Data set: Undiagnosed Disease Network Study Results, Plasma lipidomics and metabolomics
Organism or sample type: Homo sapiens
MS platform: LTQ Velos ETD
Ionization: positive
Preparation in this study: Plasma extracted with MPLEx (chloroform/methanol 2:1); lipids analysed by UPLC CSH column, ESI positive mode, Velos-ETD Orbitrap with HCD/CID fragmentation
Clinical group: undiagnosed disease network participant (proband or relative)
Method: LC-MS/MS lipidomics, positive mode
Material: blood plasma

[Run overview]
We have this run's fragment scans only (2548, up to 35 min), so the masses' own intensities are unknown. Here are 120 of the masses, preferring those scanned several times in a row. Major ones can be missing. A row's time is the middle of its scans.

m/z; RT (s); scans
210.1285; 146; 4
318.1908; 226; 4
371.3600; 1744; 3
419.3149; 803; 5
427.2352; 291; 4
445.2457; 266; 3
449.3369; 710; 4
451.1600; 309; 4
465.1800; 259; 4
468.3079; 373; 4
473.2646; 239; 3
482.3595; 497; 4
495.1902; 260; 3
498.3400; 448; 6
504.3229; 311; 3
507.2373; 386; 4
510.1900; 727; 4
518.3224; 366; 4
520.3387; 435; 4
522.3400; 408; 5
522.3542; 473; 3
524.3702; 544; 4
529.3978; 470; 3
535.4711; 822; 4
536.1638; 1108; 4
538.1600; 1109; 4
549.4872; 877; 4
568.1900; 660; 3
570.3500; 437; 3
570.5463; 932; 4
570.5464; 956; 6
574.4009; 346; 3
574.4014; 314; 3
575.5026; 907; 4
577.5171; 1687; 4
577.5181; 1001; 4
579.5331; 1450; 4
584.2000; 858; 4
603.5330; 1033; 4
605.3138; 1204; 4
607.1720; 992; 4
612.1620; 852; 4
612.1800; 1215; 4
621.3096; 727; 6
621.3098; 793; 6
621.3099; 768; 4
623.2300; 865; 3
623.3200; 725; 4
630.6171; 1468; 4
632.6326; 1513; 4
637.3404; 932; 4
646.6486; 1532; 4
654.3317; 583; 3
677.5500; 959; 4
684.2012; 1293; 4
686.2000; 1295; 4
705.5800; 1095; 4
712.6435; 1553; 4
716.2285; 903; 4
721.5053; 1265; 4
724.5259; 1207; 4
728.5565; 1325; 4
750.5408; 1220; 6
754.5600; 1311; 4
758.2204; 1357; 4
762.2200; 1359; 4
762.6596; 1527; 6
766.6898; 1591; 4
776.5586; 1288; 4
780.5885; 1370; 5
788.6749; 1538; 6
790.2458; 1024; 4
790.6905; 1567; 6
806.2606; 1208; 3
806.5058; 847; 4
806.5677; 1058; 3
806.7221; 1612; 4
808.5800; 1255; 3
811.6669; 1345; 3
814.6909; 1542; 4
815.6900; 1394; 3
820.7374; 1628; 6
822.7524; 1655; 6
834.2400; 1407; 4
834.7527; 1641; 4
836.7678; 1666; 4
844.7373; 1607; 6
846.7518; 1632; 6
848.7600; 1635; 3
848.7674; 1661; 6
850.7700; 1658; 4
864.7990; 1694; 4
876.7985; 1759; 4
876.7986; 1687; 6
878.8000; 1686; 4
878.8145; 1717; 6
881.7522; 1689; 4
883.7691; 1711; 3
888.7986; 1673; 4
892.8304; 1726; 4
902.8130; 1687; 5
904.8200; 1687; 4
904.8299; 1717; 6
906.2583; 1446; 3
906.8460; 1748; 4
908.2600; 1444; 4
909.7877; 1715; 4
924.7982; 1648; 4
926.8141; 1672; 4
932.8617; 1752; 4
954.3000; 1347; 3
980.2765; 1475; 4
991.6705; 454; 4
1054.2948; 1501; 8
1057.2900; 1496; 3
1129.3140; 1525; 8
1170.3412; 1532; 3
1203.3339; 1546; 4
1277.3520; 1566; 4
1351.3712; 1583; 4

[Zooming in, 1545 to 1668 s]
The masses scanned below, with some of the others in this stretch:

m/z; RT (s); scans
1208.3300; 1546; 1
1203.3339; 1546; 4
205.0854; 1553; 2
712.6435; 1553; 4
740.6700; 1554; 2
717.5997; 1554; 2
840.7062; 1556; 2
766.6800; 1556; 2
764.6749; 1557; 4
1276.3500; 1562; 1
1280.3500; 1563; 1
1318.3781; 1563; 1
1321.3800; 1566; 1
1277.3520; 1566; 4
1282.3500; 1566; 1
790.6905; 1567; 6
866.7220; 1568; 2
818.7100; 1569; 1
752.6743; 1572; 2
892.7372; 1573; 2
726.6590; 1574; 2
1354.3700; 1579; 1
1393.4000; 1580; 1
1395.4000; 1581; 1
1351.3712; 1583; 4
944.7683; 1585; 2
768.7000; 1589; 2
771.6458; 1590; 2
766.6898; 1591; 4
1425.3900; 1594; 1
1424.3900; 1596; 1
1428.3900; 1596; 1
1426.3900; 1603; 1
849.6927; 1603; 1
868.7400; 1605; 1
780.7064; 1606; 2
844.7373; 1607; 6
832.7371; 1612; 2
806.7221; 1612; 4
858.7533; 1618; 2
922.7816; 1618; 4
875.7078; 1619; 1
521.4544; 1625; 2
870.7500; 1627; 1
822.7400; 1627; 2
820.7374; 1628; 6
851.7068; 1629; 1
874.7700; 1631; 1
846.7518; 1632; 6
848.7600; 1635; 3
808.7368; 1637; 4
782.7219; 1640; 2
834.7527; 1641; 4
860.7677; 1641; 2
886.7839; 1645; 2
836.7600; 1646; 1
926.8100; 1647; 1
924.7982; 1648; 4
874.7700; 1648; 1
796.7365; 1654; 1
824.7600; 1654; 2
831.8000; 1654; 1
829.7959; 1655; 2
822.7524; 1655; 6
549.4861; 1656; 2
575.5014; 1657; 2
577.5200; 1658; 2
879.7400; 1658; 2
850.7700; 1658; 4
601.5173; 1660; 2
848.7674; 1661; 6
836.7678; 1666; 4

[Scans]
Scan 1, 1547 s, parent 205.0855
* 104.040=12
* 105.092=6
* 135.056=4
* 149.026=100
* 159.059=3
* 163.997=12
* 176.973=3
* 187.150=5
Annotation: Ion formula probably C12H13O3+. Much of the strong signal is not assigned to this ion.

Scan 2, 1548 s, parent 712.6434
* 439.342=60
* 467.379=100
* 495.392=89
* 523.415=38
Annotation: Ion formula probably C43H86NO6+. A better scan would help confirm this. Much of the strong signal is not assigned to this ion.

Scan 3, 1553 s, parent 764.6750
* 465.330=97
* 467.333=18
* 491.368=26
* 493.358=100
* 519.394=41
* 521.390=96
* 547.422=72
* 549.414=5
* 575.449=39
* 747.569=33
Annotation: The ion is C47H90NO6+. A better scan would help confirm this. Much of the strong signal is not assigned to this ion.

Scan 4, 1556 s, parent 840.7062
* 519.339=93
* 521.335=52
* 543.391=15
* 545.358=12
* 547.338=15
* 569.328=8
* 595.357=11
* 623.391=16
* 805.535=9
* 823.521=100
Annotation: Ion formula probably C53H94NO6+. Much of the strong signal is not assigned to this ion.

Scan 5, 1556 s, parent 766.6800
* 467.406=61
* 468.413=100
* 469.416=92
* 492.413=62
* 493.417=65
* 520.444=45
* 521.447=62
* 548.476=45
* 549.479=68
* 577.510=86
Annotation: Formula: undetermined. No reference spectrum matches.

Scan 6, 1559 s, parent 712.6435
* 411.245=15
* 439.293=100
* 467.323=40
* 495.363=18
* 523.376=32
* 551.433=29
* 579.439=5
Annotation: Ion formula probably C43H86NO6+. Much of the strong signal is not assigned to this ion.

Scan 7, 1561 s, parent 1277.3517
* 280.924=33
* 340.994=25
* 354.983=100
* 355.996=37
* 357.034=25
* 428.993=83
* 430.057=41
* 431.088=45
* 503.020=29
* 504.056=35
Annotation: Reads as siloxane background ion. A better scan would help confirm this.

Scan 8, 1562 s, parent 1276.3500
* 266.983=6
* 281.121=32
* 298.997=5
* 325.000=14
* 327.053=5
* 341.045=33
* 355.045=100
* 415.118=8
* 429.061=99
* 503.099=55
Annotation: Reads as siloxane background ion. A better scan would help confirm this.

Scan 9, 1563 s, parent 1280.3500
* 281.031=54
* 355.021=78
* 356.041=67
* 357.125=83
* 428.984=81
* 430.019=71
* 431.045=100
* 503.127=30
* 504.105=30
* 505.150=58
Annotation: Reads as siloxane background ion. A better scan would help confirm this.

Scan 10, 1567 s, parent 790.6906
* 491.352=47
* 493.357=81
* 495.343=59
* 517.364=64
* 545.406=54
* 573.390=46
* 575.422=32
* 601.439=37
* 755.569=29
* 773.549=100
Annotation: Ion formula probably C49H92NO6+. Much of the strong signal is not assigned to this ion.

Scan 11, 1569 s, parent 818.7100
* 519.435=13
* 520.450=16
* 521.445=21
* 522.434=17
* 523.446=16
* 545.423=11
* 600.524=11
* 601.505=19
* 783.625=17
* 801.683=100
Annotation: Tentatively the lipid SM 41:1;O2 (C46H93N2O6P, [M+NH4]+).
Peak formulas, by exact mass:
- 801.683: C46H94N2O6P+
- 601.505: C34H70N2O4P+
- 521.445: C28H62N2O4P+
- 520.450: C29H63NO4P+

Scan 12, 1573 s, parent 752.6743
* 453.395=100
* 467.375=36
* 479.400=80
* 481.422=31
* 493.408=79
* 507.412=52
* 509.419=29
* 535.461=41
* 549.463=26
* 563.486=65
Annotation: C46H90NO6+; most likely C46H86O6 as [M+NH4]+. No structure assigned.

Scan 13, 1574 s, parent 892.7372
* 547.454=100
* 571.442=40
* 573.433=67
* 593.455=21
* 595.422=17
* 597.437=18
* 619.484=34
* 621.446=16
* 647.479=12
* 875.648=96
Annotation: Ion formula probably C57H98NO6+.

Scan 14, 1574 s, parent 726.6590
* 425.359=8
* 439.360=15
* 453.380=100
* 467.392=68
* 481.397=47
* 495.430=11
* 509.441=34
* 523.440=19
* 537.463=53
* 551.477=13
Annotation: Ion formula probably C44H88NO6+. Much of the strong signal is not assigned to this ion.

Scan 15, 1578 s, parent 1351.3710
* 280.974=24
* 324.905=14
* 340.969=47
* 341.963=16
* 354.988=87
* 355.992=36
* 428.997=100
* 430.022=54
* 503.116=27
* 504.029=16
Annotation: Reads as siloxane background ion. A better scan would help confirm this.

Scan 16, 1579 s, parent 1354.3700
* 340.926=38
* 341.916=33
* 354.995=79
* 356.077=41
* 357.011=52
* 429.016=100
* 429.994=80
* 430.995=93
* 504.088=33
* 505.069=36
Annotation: Reads as siloxane background ion. A better scan would help confirm this.

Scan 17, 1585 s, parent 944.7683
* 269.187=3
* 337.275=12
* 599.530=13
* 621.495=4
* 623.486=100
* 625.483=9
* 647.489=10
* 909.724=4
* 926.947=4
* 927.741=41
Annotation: The ion is C61H102NO6+.

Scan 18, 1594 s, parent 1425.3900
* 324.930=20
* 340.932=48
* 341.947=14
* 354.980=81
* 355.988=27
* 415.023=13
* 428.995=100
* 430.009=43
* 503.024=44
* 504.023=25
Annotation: Reads as siloxane background ion. A better scan would help confirm this.

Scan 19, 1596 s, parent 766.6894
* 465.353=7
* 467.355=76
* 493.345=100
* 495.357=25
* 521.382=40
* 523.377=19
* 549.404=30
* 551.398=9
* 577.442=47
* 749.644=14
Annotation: The ion is C47H92NO6+. A better scan would help confirm this. Much of the strong signal is not assigned to this ion.

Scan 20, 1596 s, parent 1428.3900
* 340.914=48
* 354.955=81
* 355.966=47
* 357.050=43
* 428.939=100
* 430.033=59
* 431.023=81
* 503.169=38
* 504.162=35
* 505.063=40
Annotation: Reads as siloxane background ion. A better scan would help confirm this.

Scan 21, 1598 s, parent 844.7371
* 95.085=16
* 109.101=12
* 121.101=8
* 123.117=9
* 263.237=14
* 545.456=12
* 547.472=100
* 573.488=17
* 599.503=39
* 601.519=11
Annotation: triacylglycerol; TG 50:4; C53H94O6; [M+NH4]+. Only the total of carbons and double bonds is known.
Peak formulas, by exact mass:
- 601.519: C39H69O4+
- 599.503: C39H67O4+
- 573.488: C37H65O4+
- 547.472: C35H63O4+
- 545.456: C35H61O4+
- 263.237: C18H31O+
- 123.117: C9H15+
- 121.101: C9H13+
- 109.101: C8H13+
- 95.085: C7H11+

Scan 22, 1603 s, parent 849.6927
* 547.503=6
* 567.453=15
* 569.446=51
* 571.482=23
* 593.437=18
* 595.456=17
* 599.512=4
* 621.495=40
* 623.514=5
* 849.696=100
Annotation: Elutes with scan 21, and the two masses fit one molecule, C53H94O6, as [M+NH4]+ there and [M+Na]+ here. So this ion is probably C53H94NaO6+.

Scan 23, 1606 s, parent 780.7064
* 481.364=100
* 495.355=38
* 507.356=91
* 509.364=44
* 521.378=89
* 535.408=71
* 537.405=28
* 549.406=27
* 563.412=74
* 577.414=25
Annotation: The ion is C48H94NO6+. A better scan would help confirm this. Much of the strong signal is not assigned to this ion.

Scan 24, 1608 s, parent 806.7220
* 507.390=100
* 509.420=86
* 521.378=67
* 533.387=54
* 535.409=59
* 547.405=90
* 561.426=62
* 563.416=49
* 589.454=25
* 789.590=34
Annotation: Ion formula probably C50H96NO6+. Much of the strong signal is not assigned to this ion.

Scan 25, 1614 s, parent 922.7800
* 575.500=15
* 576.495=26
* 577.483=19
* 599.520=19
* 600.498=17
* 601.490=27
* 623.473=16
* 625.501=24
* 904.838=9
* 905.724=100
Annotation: Ion formula probably C59H104NO6+. A better scan would help confirm this. Much of the strong signal is not assigned to this ion.

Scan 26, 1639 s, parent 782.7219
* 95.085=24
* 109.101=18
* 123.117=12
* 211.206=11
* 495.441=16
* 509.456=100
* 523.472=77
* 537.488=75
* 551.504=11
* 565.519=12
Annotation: triacylglycerol; TG 45:0; C48H92O6; [M+NH4]+.
Peak formulas, by exact mass:
- 565.519: C36H69O4+
- 551.504: C35H67O4+
- 537.488: C34H65O4+
- 523.472: C33H63O4+
- 509.456: C32H61O4+
- 495.441: C31H59O4+
- 211.206: C14H27O+
- 123.117: C9H15+
- 109.101: C8H13+
- 95.085: C7H11+

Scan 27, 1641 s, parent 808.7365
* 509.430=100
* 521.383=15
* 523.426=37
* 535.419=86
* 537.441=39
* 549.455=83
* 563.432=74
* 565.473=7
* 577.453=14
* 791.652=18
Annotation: Ion formula probably C50H98NO6+. A better scan would help confirm this. Much of the strong signal is not assigned to this ion.

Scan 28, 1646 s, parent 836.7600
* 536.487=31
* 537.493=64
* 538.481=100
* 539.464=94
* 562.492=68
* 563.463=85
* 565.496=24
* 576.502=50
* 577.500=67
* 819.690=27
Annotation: Ion formula probably C52H100NO6+. What was isolated is the M+2 isotope of that ion.

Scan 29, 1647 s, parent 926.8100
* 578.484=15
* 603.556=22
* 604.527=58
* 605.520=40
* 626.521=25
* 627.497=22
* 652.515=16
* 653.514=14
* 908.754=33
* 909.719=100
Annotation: Ion formula probably C59H106NO6+. What was isolated is the M+2 isotope of that ion.

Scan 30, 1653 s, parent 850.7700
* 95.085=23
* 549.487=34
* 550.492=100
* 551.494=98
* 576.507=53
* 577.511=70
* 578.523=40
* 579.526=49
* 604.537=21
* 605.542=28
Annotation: Fragments with one fitting formula: 95.085 C7H11+. Formula: undetermined. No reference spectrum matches.

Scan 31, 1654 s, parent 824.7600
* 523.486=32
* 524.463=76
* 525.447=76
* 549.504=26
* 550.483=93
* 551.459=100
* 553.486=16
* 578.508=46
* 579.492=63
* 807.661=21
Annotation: Ion formula probably C51H100NO6+. What was isolated is the M+2 isotope of that ion.

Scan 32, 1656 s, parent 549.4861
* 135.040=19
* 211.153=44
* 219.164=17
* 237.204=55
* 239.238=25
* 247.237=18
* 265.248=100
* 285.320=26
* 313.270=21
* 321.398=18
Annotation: The ion is C35H65O4+. A better scan would help confirm this. Much of the strong signal is not assigned to this ion.

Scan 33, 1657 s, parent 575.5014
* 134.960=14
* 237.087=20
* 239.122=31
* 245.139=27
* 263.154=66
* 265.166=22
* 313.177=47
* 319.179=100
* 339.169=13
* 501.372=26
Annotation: The ion is C37H67O4+. A better scan would help confirm this. Much of the strong signal is not assigned to this ion.

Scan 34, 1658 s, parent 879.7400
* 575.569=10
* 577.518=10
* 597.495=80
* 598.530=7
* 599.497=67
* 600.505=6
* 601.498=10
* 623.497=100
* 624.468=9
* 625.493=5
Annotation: The ion is C55H100NaO6+. A better scan would help confirm this.

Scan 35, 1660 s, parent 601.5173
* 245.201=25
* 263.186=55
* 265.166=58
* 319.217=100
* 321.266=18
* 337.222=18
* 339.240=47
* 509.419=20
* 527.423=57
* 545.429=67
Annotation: Ion formula probably C39H69O4+. A better scan would help confirm this. Much of the strong signal is not assigned to this ion.

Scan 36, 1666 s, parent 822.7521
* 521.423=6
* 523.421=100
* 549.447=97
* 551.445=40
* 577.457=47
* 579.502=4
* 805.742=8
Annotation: Ion formula probably C51H100NO6+. A better scan would help confirm this. Much of the strong signal is not assigned to this ion.

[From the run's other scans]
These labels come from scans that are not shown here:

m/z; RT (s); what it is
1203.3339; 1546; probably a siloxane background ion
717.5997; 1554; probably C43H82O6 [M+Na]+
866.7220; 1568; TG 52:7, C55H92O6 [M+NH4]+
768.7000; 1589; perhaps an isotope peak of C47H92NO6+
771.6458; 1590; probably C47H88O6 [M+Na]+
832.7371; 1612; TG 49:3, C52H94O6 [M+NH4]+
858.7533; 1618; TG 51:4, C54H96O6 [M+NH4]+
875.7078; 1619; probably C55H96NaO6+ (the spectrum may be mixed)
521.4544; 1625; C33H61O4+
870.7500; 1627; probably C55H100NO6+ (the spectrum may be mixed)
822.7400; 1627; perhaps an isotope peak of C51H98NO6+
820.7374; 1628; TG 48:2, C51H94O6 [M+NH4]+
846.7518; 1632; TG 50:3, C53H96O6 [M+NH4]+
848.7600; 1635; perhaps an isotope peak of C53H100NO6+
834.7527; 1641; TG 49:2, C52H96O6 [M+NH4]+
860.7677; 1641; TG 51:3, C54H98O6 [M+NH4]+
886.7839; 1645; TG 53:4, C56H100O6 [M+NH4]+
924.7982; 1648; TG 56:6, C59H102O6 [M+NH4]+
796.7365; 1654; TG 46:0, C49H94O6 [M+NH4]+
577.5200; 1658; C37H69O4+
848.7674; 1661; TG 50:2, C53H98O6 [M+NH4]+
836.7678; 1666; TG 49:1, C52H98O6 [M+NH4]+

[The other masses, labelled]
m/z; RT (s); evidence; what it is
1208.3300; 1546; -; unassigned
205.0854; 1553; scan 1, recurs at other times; tentatively C12H13O3+ (the spectrum may be mixed) (perhaps background, or a peak's tail)
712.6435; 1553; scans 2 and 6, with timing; probably [M+NH4]+ of the molecule that gives 717.5997 (C43H82O6)
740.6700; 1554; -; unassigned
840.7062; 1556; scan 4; tentatively C53H94NO6+ (the spectrum may be mixed)
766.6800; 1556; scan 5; unassigned
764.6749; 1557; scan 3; probably C47H90NO6+ (the spectrum may be mixed)
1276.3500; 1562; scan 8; probably a siloxane background ion
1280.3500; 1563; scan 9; probably a siloxane background ion
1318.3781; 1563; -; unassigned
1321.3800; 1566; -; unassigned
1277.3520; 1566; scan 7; probably a siloxane background ion
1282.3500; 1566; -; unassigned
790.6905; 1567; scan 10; tentatively C49H92NO6+ (the spectrum may be mixed)
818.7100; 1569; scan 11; tentatively SM 41:1;O2, C46H93N2O6P [M+NH4]+
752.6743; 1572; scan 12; probably C46H86O6 [M+NH4]+
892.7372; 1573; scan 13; tentatively C57H98NO6+
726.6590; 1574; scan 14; tentatively C44H88NO6+ (the spectrum may be mixed)
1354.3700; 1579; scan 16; probably a siloxane background ion
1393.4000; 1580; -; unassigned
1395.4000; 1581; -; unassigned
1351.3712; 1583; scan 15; probably a siloxane background ion
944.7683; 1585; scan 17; probably C61H102NO6+
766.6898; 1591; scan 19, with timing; probably [M+NH4]+ of the molecule that gives 771.6458 (C47H88O6)
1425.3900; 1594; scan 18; probably a siloxane background ion
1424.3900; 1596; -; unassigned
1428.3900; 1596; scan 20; probably a siloxane background ion
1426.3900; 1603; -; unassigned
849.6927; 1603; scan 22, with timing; probably [M+Na]+ of the molecule that gives 844.7373 (TG 50:4)
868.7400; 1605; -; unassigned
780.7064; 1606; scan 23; probably C48H94NO6+ (the spectrum may be mixed)
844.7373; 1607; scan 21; TG 50:4, C53H94O6 [M+NH4]+
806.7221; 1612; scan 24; tentatively C50H96NO6+ (the spectrum may be mixed)
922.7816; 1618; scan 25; tentatively C59H104NO6+ (the spectrum may be mixed)
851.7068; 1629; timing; probably [M+Na]+ of the molecule that gives 846.7518 (TG 50:3)
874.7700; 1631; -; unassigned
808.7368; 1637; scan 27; tentatively C50H98NO6+ (the spectrum may be mixed)
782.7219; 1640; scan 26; TG 45:0, C48H92O6 [M+NH4]+
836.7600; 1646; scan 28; perhaps an isotope peak of C52H100NO6+
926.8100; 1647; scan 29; perhaps an isotope peak of C59H106NO6+
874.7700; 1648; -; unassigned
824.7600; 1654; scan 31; perhaps an isotope peak of C51H100NO6+
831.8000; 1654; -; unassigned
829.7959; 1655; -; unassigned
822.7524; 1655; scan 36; tentatively C51H100NO6+ (the spectrum may be mixed)
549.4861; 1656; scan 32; probably C35H65O4+ (the spectrum may be mixed)
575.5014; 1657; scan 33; probably C37H67O4+ (the spectrum may be mixed)
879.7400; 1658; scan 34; probably C55H100NaO6+
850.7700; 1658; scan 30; unassigned
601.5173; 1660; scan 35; tentatively C39H69O4+ (the spectrum may be mixed)

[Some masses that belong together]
- At 1554 s, 2 masses probably come from one molecule, C43H82O6: 717.5997 [M+Na]+ and 712.6435 [M+NH4]+.
- At 1590 s, 2 masses probably come from one molecule, C47H88O6: 771.6458 [M+Na]+ and 766.6898 [M+NH4]+.
- At 1607 s, 2 masses probably come from one molecule, TG 50:4 (C53H94O6): 844.7373 [M+NH4]+ and 849.6927 [M+Na]+.
- At 1632 s, 2 masses probably come from one molecule, TG 50:3 (C53H96O6): 846.7518 [M+NH4]+ and 851.7068 [M+Na]+.